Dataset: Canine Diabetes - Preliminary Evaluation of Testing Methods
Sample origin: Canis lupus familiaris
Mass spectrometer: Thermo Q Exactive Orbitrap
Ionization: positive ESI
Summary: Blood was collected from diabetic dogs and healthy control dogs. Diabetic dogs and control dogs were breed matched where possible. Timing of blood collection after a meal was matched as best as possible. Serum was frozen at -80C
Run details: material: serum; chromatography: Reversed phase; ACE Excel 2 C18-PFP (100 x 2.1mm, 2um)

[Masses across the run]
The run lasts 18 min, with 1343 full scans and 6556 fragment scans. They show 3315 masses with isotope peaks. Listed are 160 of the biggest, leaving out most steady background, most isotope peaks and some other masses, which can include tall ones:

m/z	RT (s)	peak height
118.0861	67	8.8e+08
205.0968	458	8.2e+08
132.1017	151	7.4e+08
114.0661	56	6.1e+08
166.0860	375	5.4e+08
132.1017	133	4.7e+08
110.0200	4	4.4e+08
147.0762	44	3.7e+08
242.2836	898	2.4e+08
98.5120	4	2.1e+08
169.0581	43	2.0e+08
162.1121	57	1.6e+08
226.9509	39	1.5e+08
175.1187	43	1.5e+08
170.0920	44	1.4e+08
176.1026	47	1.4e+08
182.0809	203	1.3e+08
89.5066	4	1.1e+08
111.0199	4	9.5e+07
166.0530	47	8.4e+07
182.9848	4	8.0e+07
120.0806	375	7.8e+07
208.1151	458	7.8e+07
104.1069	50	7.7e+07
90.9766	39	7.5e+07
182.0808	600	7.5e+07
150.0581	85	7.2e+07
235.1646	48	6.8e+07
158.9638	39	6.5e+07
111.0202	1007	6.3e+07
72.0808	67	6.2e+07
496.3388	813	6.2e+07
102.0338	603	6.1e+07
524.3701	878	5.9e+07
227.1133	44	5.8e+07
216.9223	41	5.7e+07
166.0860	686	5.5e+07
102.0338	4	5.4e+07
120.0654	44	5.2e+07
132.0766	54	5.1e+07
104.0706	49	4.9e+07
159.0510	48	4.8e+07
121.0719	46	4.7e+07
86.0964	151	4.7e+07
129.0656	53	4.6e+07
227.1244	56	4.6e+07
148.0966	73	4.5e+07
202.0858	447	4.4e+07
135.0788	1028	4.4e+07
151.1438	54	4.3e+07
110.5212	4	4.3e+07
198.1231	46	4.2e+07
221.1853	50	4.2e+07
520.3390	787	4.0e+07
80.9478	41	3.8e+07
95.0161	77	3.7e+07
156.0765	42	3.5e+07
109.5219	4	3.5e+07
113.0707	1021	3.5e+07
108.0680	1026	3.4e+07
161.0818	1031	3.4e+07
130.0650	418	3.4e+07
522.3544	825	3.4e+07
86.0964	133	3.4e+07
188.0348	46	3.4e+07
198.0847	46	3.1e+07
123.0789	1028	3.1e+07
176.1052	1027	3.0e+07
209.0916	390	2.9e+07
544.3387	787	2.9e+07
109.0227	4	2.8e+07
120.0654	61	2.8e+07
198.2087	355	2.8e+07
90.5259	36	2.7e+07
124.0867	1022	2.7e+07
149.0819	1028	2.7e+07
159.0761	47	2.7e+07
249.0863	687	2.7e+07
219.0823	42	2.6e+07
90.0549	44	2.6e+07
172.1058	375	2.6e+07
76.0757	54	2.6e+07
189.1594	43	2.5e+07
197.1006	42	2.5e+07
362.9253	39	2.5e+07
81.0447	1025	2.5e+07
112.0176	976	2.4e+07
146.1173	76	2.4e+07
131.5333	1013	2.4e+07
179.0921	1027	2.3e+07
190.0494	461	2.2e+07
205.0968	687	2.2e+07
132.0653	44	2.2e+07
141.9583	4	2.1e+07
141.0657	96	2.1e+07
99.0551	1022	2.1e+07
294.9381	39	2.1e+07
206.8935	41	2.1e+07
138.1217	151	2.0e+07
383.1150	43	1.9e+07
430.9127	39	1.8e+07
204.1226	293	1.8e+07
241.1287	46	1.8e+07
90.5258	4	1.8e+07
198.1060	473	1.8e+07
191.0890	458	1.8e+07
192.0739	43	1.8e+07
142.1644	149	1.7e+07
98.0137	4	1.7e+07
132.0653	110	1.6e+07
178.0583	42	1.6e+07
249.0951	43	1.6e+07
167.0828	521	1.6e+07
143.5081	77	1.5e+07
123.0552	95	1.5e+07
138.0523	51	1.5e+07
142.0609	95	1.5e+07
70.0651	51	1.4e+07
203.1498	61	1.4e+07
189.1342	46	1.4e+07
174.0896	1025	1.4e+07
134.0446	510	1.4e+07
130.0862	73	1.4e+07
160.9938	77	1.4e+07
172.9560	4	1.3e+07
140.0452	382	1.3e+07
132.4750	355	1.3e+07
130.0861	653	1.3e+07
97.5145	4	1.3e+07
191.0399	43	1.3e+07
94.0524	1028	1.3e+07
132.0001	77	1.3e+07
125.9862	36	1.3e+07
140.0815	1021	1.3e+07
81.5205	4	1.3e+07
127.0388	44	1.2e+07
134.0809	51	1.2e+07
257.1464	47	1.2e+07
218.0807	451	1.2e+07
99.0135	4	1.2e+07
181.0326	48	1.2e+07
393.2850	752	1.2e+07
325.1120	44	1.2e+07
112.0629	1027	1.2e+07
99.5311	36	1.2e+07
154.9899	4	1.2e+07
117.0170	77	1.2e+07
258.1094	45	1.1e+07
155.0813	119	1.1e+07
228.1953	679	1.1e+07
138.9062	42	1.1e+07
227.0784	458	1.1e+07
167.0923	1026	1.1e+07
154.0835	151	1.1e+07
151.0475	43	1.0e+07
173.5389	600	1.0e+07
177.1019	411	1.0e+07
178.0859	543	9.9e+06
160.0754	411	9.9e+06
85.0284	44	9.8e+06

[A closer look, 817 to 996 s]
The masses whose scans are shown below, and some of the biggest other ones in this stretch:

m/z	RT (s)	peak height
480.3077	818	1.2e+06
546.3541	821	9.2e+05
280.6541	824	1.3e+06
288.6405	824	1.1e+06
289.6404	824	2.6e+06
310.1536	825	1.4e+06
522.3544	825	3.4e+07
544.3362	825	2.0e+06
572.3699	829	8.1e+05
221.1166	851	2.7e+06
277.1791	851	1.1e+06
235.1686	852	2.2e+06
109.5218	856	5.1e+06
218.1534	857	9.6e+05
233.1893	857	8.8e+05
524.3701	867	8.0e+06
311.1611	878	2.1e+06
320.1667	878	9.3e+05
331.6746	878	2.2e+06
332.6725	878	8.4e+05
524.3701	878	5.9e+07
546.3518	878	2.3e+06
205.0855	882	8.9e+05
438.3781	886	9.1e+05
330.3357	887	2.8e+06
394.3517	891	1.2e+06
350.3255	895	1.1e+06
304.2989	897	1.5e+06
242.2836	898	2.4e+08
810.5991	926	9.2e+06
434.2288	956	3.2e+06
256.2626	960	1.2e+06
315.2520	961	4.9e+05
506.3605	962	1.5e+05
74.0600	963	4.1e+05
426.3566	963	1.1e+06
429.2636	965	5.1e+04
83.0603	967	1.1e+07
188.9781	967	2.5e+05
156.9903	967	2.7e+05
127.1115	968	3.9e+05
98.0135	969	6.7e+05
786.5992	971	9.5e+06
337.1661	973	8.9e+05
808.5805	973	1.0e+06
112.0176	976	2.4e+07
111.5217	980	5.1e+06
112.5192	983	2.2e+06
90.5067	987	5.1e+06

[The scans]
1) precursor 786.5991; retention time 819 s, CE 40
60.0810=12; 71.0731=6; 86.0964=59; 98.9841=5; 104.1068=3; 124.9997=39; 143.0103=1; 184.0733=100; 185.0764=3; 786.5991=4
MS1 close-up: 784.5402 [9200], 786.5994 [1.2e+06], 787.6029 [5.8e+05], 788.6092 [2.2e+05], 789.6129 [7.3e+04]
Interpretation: Fragments are those of a phosphatidylcholine. Mass fits PC 36:2, C44H84NO8P, as [M+H]+.
Annotated peaks:
- 786.5991: C44H85NO8P+ precursor
- 184.0733: C5H15NO4P+
- 124.9997: C2H6O4P+
- 98.9841: H4O4P+
- 86.0964: C5H12N+
- 60.0810: C3H10N+

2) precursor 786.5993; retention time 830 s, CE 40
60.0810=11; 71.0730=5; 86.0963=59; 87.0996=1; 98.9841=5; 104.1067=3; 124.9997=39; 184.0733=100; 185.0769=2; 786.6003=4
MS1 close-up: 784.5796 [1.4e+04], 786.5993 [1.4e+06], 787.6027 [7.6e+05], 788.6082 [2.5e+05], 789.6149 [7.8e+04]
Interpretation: PC 36:2, C44H84NO8P, [M+H]+; phosphatidylcholine by its class-specific fragments.
Annotated peaks:
- 786.6003: C44H85NO8P+ precursor
- 184.0733: C5H15NO4P+
- 124.9997: C2H6O4P+
- 98.9841: H4O4P+
- 86.0963: C5H12N+
- 60.0810: C3H10N+

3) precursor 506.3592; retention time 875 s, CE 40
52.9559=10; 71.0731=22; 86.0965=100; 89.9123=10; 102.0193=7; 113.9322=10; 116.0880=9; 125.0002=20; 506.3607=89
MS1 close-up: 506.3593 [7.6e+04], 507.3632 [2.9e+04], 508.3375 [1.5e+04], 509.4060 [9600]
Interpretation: The ion is C26H53NO6P+.
Annotated peaks:
- 506.3607: C26H53NO6P+ precursor
- 125.0002: C2H6O4P+
- 102.0193: C3H4NO3+
- 86.0965: C5H12N+

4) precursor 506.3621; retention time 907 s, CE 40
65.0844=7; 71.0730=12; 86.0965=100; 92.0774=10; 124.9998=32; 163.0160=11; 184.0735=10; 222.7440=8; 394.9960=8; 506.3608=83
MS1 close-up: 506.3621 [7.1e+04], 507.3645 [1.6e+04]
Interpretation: The ion is C26H53NO6P+.
Annotated peaks:
- 506.3608: C26H53NO6P+ precursor
- 184.0735: C5H15NO4P+
- 163.0160: C5H8O4P+
- 124.9998: C2H6O4P+
- 86.0965: C5H12N+

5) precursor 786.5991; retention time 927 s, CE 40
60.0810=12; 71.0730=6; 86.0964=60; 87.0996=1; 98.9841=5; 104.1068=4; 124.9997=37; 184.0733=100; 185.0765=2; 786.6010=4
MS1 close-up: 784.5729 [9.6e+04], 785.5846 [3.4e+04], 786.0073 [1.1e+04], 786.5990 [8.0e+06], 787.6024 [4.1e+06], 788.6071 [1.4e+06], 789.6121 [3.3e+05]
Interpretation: Fragments are those of a phosphatidylcholine. Mass fits PC 36:2, C44H84NO8P, as [M+H]+.
Annotated peaks:
- 786.6010: C44H85NO8P+ precursor
- 184.0733: C5H15NO4P+
- 124.9997: C2H6O4P+
- 98.9841: H4O4P+
- 86.0964: C5H12N+
- 60.0810: C3H10N+

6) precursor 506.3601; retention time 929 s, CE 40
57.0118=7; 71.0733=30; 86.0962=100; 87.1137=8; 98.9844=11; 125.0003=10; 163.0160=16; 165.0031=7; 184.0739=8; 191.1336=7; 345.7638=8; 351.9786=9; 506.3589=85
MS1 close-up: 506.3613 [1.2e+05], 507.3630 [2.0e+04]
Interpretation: Ion formula probably C26H53NO6P+.
Annotated peaks:
- 506.3589: C26H53NO6P+ precursor
- 184.0739: C5H15NO4P+
- 163.0160: C5H8O4P+
- 125.0003: C2H6O4P+
- 98.9844: H4O4P+
- 86.0962: C5H12N+

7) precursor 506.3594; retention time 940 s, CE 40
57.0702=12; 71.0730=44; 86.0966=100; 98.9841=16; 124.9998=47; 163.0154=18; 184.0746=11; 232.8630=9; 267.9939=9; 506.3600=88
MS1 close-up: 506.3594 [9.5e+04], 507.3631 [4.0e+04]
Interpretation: Ion formula probably C26H53NO6P+.
Annotated peaks:
- 506.3600: C26H53NO6P+ precursor
- 184.0746: C12H10NO+
- 163.0154: C5H8O4P+
- 124.9998: C2H6O4P+
- 98.9841: H4O4P+
- 86.0966: C5H12N+
- 57.0702: C4H9+

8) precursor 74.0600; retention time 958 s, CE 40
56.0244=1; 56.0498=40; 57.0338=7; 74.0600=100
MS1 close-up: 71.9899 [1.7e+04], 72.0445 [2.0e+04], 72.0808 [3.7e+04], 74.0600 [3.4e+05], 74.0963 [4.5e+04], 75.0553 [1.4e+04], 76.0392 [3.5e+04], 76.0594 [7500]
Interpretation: Ion formula probably C3H8NO+.
Candidates for C3H7NO [M+H]+, with the chance of each:
- N-Methylacetamide, CNC(C)=O (12%)
- 3-methylaziridin-2-ol, CC1NC1O (5%)
- Aminoacetone, CC(=O)CN (4%)
- Acetone oxime, CC(C)=NO (4%)
- none of these (75%)
Annotated peaks:
- 74.0600: C3H8NO+ precursor
- 57.0338: C3H5O+ (NH3 lost)
- 56.0498: C3H6N+ (H2O lost)

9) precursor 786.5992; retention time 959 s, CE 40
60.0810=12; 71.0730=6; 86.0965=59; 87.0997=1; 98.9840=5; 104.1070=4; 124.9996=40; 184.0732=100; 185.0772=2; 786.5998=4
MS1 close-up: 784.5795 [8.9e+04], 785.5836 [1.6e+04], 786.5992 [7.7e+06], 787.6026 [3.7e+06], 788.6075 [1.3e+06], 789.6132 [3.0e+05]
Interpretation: Fragments are those of a phosphatidylcholine. Mass fits PC 36:2, C44H84NO8P, as [M+H]+.
Annotated peaks:
- 786.5998: C44H85NO8P+ precursor
- 184.0732: C5H15NO4P+
- 124.9996: C2H6O4P+
- 104.1070: C5H14NO+
- 98.9840: H4O4P+
- 86.0965: C5H12N+
- 60.0810: C3H10N+

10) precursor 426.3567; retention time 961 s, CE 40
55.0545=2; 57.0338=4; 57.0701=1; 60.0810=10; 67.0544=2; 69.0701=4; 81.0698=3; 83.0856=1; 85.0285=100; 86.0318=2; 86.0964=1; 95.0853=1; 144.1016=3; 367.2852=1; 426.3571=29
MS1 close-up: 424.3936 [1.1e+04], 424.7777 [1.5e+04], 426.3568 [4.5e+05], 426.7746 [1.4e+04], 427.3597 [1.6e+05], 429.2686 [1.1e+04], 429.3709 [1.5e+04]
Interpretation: The ion is C25H48NO4+.
Annotated peaks:
- 426.3571: C25H48NO4+ precursor
- 85.0285: C4H5O2+
- 69.0701: C5H9+
- 60.0810: C3H10N+

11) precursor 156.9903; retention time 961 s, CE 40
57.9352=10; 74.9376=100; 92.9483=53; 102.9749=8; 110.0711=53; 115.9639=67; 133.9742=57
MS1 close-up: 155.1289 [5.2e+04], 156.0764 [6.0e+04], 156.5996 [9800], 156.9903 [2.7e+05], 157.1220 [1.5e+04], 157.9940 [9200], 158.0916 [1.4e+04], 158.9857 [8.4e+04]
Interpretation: Likely inorganic or metal-containing ion.

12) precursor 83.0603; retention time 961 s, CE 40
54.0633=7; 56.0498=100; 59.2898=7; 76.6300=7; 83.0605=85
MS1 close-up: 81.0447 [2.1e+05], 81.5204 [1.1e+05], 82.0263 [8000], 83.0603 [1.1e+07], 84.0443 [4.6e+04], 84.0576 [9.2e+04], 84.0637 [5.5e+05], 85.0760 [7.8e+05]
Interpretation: Likely formula C4H6N2 ([M+H]+, ion C4H7N2+).
Candidates for C4H6N2 [M+H]+, with the chance of each:
- Fomepizole, Cc1cn[nH]c1 (11%)
- 1-Methylimidazole, Cn1ccnc1 (5%)
- none of these (84%)
Annotated peaks:
- 83.0605: C4H7N2+ precursor
- 56.0498: C3H6N+ (HCN lost)

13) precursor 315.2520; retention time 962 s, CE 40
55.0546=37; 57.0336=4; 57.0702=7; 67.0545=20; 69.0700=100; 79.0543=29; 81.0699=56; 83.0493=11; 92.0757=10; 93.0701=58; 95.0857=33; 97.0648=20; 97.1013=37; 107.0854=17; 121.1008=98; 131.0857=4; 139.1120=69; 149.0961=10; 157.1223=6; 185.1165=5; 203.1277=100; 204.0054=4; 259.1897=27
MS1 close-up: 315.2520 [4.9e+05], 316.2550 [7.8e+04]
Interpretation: [M+H]+, C18H34O4, CCCCOC(=O)CCCCCCCCC(=O)OCCCC, Dibutyl sebacate [level 2].
Annotated peaks:
- 259.1897: C14H27O4+ (piece *OC(=O)CCCCCCCCC(=O)OCCCC)
- 203.1277: C10H19O4+
- 185.1165: C10H17O3+
- 157.1223: C9H17O2+ (piece *CCCCC(=O)OCCCC)
- 149.0961: C10H13O+
- 139.1120: C9H15O+
- 131.0857: C10H11+
- 121.1008: C9H13+
- 107.0854: C8H11+
- 97.1013: C7H13+
- 97.0648: C6H9O+
- 95.0857: C7H11+
- 93.0701: C7H9+
- 83.0493: C5H7O+
- 81.0699: C6H9+
- 79.0543: C6H7+
- 69.0700: C5H9+
- 67.0545: C5H7+
- 57.0702: C4H9+ (piece *CCCC)
- 57.0336: C3H5O+
- 55.0546: C4H7+

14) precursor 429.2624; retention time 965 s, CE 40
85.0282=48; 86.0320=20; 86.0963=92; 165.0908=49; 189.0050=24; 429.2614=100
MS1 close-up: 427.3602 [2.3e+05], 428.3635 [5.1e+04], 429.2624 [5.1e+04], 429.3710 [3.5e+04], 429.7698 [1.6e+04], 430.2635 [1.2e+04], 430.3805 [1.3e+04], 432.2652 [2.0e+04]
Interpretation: Not annotated.

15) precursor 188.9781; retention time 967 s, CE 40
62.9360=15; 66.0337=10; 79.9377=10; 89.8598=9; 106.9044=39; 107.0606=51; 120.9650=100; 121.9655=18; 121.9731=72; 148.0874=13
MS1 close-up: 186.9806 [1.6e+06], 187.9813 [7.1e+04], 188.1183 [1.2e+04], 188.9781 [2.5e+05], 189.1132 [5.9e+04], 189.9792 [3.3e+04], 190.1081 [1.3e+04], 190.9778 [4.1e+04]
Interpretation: Likely inorganic or metal-containing ion.

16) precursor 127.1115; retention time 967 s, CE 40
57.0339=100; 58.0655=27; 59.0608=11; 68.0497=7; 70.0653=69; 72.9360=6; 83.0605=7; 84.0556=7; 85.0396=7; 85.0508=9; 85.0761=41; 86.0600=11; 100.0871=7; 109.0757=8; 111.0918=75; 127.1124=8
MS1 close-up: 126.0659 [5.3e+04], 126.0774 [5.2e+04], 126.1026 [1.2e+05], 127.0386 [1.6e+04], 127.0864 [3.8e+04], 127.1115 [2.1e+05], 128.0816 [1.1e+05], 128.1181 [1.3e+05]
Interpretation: No annotation.

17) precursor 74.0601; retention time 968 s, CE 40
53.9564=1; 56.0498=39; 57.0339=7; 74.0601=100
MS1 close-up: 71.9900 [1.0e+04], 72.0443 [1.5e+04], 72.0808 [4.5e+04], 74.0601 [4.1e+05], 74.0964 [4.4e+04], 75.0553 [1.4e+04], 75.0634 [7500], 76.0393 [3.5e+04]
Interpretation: The ion is C3H8NO+.
Annotated peaks:
- 74.0601: C3H8NO+ precursor
- 57.0339: C3H5O+ (NH3 lost)
- 56.0498: C3H6N+ (H2O lost)

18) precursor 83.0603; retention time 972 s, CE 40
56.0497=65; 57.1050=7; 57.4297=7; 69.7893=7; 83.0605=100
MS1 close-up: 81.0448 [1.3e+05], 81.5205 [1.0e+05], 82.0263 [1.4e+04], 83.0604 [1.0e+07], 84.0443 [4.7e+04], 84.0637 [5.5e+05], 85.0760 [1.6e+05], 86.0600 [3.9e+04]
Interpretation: The ion is C4H7N2+. A better scan would help confirm this.
Candidates for C4H6N2 [M+H]+, with the chance of each:
- Fomepizole, Cc1cn[nH]c1 (19%)
- 1-Methylimidazole, Cn1ccnc1 (5%)
- none of these (76%)
Annotated peaks:
- 83.0605: C4H7N2+ precursor
- 56.0497: C3H6N+ (HCN lost)

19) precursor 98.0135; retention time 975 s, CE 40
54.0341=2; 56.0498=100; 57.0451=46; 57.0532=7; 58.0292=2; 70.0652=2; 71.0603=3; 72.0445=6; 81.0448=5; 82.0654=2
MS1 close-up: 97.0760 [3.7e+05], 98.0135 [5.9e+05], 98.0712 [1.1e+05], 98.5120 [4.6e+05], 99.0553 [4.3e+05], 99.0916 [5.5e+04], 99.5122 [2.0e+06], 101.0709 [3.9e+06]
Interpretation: Unassigned. The spectrum may be mixed.

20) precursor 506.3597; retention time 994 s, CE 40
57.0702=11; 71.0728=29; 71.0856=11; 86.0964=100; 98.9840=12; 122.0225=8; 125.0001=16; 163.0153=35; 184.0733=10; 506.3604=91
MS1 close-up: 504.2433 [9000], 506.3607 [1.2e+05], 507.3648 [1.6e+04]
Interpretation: The ion is C26H53NO6P+.
Annotated peaks:
- 506.3604: C26H53NO6P+ precursor
- 184.0733: C5H15NO4P+
- 163.0153: C5H8O4P+
- 125.0001: C2H6O4P+
- 98.9840: H4O4P+
- 86.0964: C5H12N+
- 71.0856: C5H11+
- 57.0702: C4H9+

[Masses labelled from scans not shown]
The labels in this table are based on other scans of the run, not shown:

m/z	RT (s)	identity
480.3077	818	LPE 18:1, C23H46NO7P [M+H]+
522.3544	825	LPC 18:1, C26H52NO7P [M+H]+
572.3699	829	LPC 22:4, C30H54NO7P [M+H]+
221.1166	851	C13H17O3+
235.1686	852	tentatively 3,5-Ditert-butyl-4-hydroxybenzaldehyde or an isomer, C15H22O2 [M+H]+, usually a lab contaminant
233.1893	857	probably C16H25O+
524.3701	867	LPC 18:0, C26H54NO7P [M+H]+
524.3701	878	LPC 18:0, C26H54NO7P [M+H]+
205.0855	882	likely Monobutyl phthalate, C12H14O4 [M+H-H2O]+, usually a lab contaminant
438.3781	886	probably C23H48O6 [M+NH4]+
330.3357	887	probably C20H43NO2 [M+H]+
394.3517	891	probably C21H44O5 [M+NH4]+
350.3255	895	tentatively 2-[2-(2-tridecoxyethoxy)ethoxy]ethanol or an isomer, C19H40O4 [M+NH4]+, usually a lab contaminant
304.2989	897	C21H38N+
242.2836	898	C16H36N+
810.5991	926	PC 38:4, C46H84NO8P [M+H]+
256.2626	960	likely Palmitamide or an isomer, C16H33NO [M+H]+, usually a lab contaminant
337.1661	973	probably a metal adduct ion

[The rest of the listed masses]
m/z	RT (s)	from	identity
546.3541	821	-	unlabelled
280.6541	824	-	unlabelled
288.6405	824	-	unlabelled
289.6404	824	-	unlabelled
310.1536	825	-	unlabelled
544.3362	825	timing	probably [M+Na]+ of the molecule that gives 522.3544 (LPC 18:1)
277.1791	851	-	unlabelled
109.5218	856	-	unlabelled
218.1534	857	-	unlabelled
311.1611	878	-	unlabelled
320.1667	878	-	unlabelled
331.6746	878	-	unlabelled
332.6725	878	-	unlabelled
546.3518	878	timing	probably [M+Na]+ of the molecule that gives 524.3701 (LPC 18:0)
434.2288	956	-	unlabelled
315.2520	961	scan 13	putatively Dibutyl sebacate, C18H34O4 [M+H]+, usually a lab contaminant
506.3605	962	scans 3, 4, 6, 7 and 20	C26H53NO6P+
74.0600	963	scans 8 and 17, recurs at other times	tentatively C3H8NO+ (perhaps background, or a peak's tail)
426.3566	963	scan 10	C25H48NO4+
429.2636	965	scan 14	unlabelled
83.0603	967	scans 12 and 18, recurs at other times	probably C4H6N2 [M+H]+ (perhaps background, or a peak's tail)
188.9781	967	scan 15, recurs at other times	probably an inorganic or metal-containing ion (perhaps background, or a peak's tail)
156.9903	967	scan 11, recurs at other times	probably an inorganic or metal-containing ion (perhaps background, or a peak's tail)
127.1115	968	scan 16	unlabelled
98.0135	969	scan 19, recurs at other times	unlabelled (perhaps background, or a peak's tail)
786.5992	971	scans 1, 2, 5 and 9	PC 36:2, C44H84NO8P [M+H]+
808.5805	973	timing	probably [M+Na]+ of the molecule that gives 786.5992 (PC 36:2)
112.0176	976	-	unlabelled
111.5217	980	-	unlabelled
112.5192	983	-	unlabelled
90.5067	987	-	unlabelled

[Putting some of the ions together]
- At 825 s, 2 masses probably come from one molecule, LPC 18:1 (C26H52NO7P): 522.3544 [M+H]+ and 544.3362 [M+Na]+.
- At 878 s, 2 masses probably come from one molecule, LPC 18:0 (C26H54NO7P): 524.3701 [M+H]+ and 546.3518 [M+Na]+.
- At 971 s, 2 masses probably come from one molecule, PC 36:2 (C44H84NO8P): 786.5992 [M+H]+ and 808.5805 [M+Na]+.